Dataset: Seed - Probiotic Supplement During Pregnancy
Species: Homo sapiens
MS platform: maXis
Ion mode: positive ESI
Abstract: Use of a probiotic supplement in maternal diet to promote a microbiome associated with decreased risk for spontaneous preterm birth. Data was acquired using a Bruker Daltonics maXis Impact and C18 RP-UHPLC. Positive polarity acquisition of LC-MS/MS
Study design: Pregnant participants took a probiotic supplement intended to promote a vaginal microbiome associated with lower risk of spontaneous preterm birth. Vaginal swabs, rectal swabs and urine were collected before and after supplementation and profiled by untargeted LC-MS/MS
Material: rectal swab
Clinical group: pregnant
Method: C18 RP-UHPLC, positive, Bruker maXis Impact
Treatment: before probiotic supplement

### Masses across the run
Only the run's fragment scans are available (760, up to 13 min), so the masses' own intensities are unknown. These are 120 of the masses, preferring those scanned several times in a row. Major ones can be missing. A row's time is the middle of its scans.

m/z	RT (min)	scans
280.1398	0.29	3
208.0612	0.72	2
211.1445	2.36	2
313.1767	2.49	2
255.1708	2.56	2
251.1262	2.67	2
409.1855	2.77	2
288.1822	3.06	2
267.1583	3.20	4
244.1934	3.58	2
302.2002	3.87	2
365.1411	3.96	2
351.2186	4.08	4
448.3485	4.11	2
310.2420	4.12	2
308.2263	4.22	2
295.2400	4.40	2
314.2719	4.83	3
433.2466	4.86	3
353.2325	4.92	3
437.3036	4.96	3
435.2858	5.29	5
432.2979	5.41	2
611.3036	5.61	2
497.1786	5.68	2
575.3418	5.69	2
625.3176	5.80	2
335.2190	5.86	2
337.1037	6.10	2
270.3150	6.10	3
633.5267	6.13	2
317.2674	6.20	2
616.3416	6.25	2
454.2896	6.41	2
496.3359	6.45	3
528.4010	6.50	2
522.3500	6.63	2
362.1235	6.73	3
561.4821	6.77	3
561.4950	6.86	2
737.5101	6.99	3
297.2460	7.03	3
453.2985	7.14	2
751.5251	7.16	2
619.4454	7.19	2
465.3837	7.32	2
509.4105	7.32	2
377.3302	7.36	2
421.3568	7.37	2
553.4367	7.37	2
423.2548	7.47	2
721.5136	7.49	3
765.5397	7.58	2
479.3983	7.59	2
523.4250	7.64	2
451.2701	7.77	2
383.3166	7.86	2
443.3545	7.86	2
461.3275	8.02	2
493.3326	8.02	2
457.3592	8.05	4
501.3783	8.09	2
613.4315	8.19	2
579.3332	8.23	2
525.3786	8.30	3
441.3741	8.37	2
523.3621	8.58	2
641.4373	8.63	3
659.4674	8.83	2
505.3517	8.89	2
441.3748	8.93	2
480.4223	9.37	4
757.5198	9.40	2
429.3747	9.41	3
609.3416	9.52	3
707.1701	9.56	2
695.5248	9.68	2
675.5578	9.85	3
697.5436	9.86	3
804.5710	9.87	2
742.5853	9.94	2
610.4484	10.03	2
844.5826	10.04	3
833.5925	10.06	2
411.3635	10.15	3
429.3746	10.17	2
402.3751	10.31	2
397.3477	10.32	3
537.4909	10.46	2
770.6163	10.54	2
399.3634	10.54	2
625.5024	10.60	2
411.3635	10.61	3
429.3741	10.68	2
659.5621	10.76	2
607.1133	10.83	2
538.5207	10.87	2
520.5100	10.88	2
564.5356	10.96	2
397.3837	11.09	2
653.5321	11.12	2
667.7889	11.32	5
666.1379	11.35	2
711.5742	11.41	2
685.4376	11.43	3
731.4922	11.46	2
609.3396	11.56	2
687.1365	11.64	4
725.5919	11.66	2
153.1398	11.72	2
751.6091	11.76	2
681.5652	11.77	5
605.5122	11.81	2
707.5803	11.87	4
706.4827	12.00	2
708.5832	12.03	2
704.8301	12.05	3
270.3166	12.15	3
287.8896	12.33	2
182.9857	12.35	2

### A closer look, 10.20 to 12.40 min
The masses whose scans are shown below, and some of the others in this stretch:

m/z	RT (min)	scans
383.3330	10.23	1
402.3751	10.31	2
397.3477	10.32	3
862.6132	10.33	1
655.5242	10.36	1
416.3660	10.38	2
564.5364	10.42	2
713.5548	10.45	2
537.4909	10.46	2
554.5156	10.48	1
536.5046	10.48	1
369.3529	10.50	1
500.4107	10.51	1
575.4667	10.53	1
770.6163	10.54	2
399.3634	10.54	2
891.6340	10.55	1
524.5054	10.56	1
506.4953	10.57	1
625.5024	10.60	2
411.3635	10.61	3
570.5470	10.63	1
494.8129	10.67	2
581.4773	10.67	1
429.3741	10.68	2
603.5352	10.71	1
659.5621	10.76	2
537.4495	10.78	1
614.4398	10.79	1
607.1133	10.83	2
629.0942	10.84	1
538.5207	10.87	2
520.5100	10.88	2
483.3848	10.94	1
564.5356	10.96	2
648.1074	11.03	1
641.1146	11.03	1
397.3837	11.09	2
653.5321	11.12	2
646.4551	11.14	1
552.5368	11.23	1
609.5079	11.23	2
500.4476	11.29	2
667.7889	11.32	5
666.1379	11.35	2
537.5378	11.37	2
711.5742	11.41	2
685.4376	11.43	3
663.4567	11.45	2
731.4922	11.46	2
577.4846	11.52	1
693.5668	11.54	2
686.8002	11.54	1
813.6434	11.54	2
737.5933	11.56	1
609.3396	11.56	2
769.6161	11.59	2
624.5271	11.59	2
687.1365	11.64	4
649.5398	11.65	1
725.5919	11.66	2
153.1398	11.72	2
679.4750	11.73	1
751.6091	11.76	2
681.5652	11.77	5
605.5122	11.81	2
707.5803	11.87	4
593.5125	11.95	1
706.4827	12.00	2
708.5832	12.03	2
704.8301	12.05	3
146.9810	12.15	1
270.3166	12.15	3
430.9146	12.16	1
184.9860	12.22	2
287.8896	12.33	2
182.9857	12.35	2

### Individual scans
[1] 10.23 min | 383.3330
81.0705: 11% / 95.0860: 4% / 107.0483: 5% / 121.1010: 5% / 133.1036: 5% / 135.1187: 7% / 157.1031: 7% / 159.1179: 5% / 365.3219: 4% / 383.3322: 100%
The ion is C27H43O+.

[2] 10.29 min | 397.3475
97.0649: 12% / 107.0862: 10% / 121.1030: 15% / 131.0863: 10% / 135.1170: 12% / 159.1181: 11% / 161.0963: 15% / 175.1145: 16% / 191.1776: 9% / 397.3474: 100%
Ion C28H45O+, likely [M+H]+ of C28H44O; structure open. Class: Steroids and steroid derivatives.
Candidates for C28H44O [M+H]+, with the chance of each: CC(C)C(C)CCC(C)C1CCC2C3C=CC4=CC(=O)CCC4(C)C3CCC12C (in silico), p=0.08; CCC(C)CCCC(C)C1CCC2C3=CCC4=CC(=O)CCC4(C)C3CCC21C, p=0.07; campesta-3,5-dien-7-one, CC(C)C(C)CCC(C)C1CCC2C3C(=O)C=C4C=CCCC4(C)C3CCC12C, p=0.06; none of these, p=0.79

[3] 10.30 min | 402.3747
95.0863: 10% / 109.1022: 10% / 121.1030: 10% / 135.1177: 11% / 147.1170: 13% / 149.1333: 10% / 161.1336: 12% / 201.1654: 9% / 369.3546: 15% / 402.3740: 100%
Ion C27H48NO+, likely [M+H]+ of C27H47NO; structure open.
Candidates for C27H47NO [M+H]+, with the chance of each: CC(C)CCCC(C)C1CCC2C3CC=C4CC(NO)CCC4(C)C3CCC12C, p=0.28; CNC(C)CCCC(C)C1CCC2C3CC=C4CC(O)CCC4(C)C3CCC12C, p=0.06; CC(C)CCCC(C)C1CCC2C3CC=C4CC(ON)CCC4(C)C3CCC12C, p=0.05; CC(C)CCCC(C)C1CCC2C3CC(=NO)C4CCCCC4(C)C3CCC12C, p=0.04; none of these, p=0.57

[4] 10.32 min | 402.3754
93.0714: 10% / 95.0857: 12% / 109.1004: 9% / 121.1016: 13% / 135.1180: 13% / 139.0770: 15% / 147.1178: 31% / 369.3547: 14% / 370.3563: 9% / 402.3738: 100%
Ion C27H48NO+, likely [M+H]+ of C27H47NO; structure open.
Candidates for C27H47NO [M+H]+, with the chance of each: CC(CCCC(C)(C)N)C1CCC2C3CC=C4CC(O)CCC4(C)C3CCC12C, p=0.09; CC(C)CCCC(C)C1CCC2C3CC=C4CC(ON)CCC4(C)C3CCC12C, p=0.08; CC(CN)CCCC(C)C1CCC2C3CC=C4CC(O)CCC4(C)C3CCC12C, p=0.05; CNC(C)(C)CCC(C)C1CCC2C3CC=C4CC(O)CCC4(C)C3CCC12C, p=0.05; none of these, p=0.73

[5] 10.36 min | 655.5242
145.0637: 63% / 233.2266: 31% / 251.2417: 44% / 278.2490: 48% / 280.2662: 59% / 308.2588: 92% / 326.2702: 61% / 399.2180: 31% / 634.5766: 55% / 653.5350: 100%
Best ion formula, uncertain: C37H71N2O7+.
Candidates for C37H70N2O7 [M+H]+, with the chance of each: CC(C)CCCCCCCCCCCC(=O)OC(CCCCCCCCCCCC(C)C)CC(=O)NCC(=O)NC(CO)C(=O)O, p=0.39; NAGlySer 15:0/17:0, CCCCCCCCCCCCCCC(=O)OC(CCCCCCCC)CCCCCCCC(=O)NCC(=O)NC(CO)C(=O)O, p=0.07; CCCC(C)CCCCCCCCCC(CC(=O)NCC(=O)NC(CO)C(=O)O)OC(=O)CCCCCCCCCCCC(C)C, p=0.05; none of these, p=0.49

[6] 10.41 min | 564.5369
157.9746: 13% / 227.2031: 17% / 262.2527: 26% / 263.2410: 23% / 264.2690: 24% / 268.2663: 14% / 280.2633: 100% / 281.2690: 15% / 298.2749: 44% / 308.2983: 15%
Ion C36H70NO3+, likely [M+H]+ of C36H69NO3; structure open.

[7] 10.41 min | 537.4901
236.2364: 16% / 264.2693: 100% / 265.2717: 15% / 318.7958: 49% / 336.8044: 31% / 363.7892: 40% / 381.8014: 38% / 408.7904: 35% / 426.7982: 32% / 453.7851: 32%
Best ion formula, uncertain: C34H65O4+. This ion alone may not settle the call. Much of the strong signal is not assigned to this ion.

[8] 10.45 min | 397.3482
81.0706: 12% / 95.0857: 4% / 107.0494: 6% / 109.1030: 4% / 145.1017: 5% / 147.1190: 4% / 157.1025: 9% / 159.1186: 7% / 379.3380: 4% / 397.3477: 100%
The ion is C28H45O+.
Candidates for C28H44O [M+H]+, with the chance of each: campesta-3,5-dien-7-one, CC(C)C(C)CCC(C)C1CCC2C3C(=O)C=C4C=CCCC4(C)C3CCC12C, p=0.10; none of these, p=0.90

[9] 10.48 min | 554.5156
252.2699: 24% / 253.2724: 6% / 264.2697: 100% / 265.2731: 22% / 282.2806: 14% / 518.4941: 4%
Ion C34H68NO4+, likely [M+H]+ of C34H67NO4; structure open.

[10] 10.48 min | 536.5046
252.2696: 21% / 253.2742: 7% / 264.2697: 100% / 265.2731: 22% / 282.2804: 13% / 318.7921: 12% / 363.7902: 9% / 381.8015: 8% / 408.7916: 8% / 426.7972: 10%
Comes out with scan 9, and together they fit one molecule, C34H67NO4, as [M+H]+ there and [M+H-H2O]+ here. Without that clue: ceramide; Cer 18:1;O2/16:1; C34H65NO3; [M+H]+.

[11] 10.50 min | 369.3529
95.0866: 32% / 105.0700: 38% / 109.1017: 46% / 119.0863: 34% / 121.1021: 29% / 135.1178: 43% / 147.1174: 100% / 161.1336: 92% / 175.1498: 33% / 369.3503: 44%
The ion is C27H45+.

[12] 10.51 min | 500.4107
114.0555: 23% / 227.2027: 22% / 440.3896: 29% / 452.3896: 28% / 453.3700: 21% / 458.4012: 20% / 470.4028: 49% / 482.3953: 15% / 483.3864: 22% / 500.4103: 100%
Mass differences fit NH3 to 483.3864, CH2O to 470.4028, C2H2O to 458.4012, C2H4O2 to 440.3896. Ion C32H54NO3+, likely [M+H]+ of C32H53NO3; structure open.

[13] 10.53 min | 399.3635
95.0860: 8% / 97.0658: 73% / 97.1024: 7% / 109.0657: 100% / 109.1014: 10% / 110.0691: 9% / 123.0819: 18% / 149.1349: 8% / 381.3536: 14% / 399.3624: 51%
Mass differences fit H2O to 381.3536. Tentatively campest-4-en-3-one, CC(C)C(C)CCC(C)C1CCC2C3CCC4=CC(=O)CCC4(C)C3CCC12C (C28H46O, [M+H]+).
Candidates for C28H46O [M+H]+, with the chance of each: campest-4-en-3-one, CC(C)C(C)CCC(C)C1CCC2C3CCC4=CC(=O)CCC4(C)C3CCC12C, p=0.69; CCC(C)CCCC(C)C1CCC2C3CCC4=CC(=O)CCC4(C)C3CCC12C, p=0.03; none of these, p=0.28

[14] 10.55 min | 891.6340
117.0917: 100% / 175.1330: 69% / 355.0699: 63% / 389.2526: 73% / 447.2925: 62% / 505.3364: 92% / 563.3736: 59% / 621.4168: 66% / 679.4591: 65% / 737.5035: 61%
Formula: undetermined. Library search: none.

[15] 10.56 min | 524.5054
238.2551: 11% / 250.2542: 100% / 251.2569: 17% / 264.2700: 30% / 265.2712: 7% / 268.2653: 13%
Ion C33H66NO3+, likely [M+H]+ of C33H65NO3; structure open.

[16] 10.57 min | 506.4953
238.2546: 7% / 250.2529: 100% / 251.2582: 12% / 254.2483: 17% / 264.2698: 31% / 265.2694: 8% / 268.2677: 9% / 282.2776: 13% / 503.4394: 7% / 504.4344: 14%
Appears at about the same time as scan 15, and the two masses fit one molecule, C33H65NO3, as [M+H]+ there and [M+H-H2O]+ here. Lipid: Cer 33:1;O2 (C33H65NO3, [M+H-H2O]+).

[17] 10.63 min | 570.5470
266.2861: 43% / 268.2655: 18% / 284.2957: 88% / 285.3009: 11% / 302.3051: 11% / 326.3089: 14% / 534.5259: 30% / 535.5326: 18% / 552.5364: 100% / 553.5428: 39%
Mass differences fit H2O to 552.5364, 2 H2O to 534.5259. A weak lead: Cer 35:0;O3, C35H71NO4, [M+H]+.

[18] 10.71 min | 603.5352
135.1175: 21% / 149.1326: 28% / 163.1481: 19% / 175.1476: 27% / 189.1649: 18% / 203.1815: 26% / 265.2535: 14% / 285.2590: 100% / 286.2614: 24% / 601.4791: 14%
Low-mass fragments fit 135.1175 C10H15+. Ranked ion formulas (unconfirmed): C34H71N2O6+ 0.12. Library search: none.

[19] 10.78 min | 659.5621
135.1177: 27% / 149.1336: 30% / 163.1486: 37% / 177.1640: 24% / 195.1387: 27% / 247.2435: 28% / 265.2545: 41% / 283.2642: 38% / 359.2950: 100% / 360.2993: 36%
Ion C42H75O5+, likely [M+H]+ of C42H74O5; structure open. Class: Steroids and steroid derivatives.

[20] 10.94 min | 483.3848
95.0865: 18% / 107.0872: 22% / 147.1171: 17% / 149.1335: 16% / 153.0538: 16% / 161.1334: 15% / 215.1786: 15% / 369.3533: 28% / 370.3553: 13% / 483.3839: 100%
The ion is C32H51O3+.

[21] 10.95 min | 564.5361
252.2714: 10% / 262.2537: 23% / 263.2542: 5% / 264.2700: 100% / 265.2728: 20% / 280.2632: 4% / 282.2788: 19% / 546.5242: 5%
Fragments are those of a ceramide. Mass fits Cer 18:1;O2/18:1, C36H69NO3, as [M+H]+.

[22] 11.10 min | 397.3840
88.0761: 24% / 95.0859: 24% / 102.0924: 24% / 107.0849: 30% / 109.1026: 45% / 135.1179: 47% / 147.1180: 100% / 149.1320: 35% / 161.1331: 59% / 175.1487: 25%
The ion is C29H49+.
Candidates for C29H52O2 [M+H-2H2O]+, with the chance of each: CCC(CCC(C)C1CCC2C3CCC4CC(O)CCC4(C)C3CC(O)C12C)C(C)C, p=0.06; Stigmastane-3,6-diol, CCC(CCC(C)C1CCC2C3CC(O)C4CC(O)CCC4(C)C3CCC12C)C(C)C, p=0.05; none of these, p=0.89

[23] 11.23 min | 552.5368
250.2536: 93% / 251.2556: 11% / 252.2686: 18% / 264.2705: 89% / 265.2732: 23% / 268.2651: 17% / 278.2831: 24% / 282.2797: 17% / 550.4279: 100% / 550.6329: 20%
Lipid: Cer 35:1;O2 (C35H69NO3, [M+H]+).

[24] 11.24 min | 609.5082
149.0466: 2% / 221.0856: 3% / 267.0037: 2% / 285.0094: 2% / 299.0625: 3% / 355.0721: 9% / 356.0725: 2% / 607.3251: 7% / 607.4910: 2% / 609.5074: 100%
Reads as siloxane background ion.

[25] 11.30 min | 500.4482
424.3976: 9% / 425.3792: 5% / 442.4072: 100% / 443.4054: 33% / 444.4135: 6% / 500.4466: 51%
Ion C33H58NO2+, likely [M+H]+ of C33H57NO2; structure open.

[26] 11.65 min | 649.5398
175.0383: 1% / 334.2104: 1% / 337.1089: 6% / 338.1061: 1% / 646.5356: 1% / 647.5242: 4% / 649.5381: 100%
Ranked ion formulas (unconfirmed): C38H74NaO6+ 0.09. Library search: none.

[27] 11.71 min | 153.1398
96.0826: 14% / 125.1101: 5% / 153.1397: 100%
The ion is C9H17N2+. This scan alone may not settle the call.

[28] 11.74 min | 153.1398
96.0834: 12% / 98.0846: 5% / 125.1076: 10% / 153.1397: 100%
Mass differences fit C2H4 to 125.1076. The ion is C9H17N2+.

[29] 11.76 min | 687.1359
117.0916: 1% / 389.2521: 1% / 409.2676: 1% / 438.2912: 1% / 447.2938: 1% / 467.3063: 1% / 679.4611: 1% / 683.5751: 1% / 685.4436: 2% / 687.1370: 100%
Reads as inorganic or metal-containing ion. This scan alone may not settle the call.

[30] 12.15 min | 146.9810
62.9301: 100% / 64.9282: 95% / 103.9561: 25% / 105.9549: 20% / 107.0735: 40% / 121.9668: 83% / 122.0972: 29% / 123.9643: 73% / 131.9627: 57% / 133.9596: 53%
Reads as inorganic or metal-containing ion.

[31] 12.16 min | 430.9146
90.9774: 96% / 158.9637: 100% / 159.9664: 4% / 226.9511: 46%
Reads as salt cluster ion.

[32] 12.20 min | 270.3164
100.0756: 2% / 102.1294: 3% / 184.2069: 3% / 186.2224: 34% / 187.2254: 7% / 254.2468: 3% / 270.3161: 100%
The ion is C18H40N+. This scan alone may not settle the call.

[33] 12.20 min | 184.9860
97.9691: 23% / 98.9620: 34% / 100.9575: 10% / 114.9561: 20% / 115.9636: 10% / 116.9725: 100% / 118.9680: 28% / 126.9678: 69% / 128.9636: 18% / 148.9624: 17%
Reads as inorganic or metal-containing ion.

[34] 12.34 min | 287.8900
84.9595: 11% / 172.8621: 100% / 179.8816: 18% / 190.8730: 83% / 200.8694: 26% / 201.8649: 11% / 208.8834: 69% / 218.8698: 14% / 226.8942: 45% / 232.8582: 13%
Reads as inorganic or metal-containing ion.

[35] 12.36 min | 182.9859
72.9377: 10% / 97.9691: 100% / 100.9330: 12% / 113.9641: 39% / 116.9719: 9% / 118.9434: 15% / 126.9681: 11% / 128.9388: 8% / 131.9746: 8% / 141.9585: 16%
Reads as inorganic or metal-containing ion.

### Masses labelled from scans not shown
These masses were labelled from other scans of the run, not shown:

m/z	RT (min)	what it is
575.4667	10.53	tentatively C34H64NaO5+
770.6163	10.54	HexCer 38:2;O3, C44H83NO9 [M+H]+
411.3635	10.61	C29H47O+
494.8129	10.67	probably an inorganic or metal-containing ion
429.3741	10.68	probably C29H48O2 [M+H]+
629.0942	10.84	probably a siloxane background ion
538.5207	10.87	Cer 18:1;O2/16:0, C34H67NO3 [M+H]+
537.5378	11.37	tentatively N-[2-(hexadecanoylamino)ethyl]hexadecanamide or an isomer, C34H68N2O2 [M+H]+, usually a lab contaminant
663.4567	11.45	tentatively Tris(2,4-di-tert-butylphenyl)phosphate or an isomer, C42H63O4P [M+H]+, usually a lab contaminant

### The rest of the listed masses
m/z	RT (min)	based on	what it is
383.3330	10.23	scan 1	C27H43O+
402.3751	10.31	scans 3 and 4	probably C27H47NO [M+H]+
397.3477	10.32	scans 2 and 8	probably C28H44O [M+H]+
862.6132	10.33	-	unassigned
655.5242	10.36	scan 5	tentatively C37H71N2O7+
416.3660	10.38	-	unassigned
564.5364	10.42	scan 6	probably C36H69NO3 [M+H]+
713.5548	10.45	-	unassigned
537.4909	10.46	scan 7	tentatively C34H65O4+ (the spectrum may be mixed)
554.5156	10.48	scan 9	probably C34H67NO4 [M+H]+
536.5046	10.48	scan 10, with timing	Cer 18:1;O2/16:1, C34H65NO3 [M+H]+, though it may just be [M+H-H2O]+ of the molecule that gives 554.5156 (C34H67NO4)
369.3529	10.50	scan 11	C27H45+
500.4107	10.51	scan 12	probably C32H53NO3 [M+H]+
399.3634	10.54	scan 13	tentatively campest-4-en-3-one, C28H46O [M+H]+
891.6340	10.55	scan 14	unassigned
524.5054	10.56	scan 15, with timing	probably [M+H]+ of the molecule that gives 506.4953 (Cer 33:1;O2)
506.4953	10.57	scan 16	Cer 33:1;O2, C33H65NO3 [M+H-H2O]+
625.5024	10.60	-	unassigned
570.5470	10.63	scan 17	tentatively Cer 35:0;O3, C35H71NO4 [M+H]+
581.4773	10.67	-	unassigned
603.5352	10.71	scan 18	unassigned
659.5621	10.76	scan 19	probably C42H74O5 [M+H]+
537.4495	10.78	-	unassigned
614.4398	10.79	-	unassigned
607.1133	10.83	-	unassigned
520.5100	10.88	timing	probably [M+H-H2O]+ of the molecule that gives 538.5207 (Cer 18:1;O2/16:0)
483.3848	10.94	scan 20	C32H51O3+
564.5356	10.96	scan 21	Cer 18:1;O2/18:1, C36H69NO3 [M+H]+
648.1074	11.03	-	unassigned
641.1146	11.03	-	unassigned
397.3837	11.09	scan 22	C29H49+
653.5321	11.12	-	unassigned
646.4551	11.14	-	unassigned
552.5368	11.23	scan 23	Cer 35:1;O2, C35H69NO3 [M+H]+
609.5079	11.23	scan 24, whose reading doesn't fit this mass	unassigned
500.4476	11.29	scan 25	probably C33H57NO2 [M+H]+
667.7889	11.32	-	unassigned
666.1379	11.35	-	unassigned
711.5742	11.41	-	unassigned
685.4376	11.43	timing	probably [M+Na]+ of the molecule that gives 663.4567 (tentatively Tris(2,4-di-tert-butylphenyl)phosphate or an isomer), usually a lab contaminant
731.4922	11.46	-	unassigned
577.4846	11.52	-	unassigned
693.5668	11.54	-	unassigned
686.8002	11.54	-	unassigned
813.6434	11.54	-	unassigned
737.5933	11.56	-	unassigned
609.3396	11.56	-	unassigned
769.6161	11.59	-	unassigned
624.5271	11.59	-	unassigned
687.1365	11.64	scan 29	probably an inorganic or metal-containing ion
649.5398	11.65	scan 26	unassigned
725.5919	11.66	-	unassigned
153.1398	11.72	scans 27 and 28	probably C9H17N2+
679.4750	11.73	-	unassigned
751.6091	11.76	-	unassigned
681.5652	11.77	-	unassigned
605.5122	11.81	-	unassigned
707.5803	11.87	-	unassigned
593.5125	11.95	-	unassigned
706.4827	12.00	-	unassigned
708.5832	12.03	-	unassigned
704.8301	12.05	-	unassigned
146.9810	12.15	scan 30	probably an inorganic or metal-containing ion
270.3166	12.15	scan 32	probably C18H40N+
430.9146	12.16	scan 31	probably a salt cluster ion
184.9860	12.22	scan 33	probably an inorganic or metal-containing ion
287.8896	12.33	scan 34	probably an inorganic or metal-containing ion
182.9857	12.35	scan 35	probably an inorganic or metal-containing ion

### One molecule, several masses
- At 10.57 min, 2 masses probably come from one molecule, Cer 33:1;O2 (C33H65NO3): 506.4953 [M+H-H2O]+ and 524.5054 [M+H]+.
- At 10.87 min, 2 masses probably come from one molecule, Cer 18:1;O2/16:0 (C34H67NO3): 538.5207 [M+H]+ and 520.5100 [M+H-H2O]+.
- At 11.45 min, 2 masses probably come from one molecule, tentatively Tris(2,4-di-tert-butylphenyl)phosphate or an isomer (C42H63O4P), usually a lab contaminant: 663.4567 [M+H]+ and 685.4376 [M+Na]+.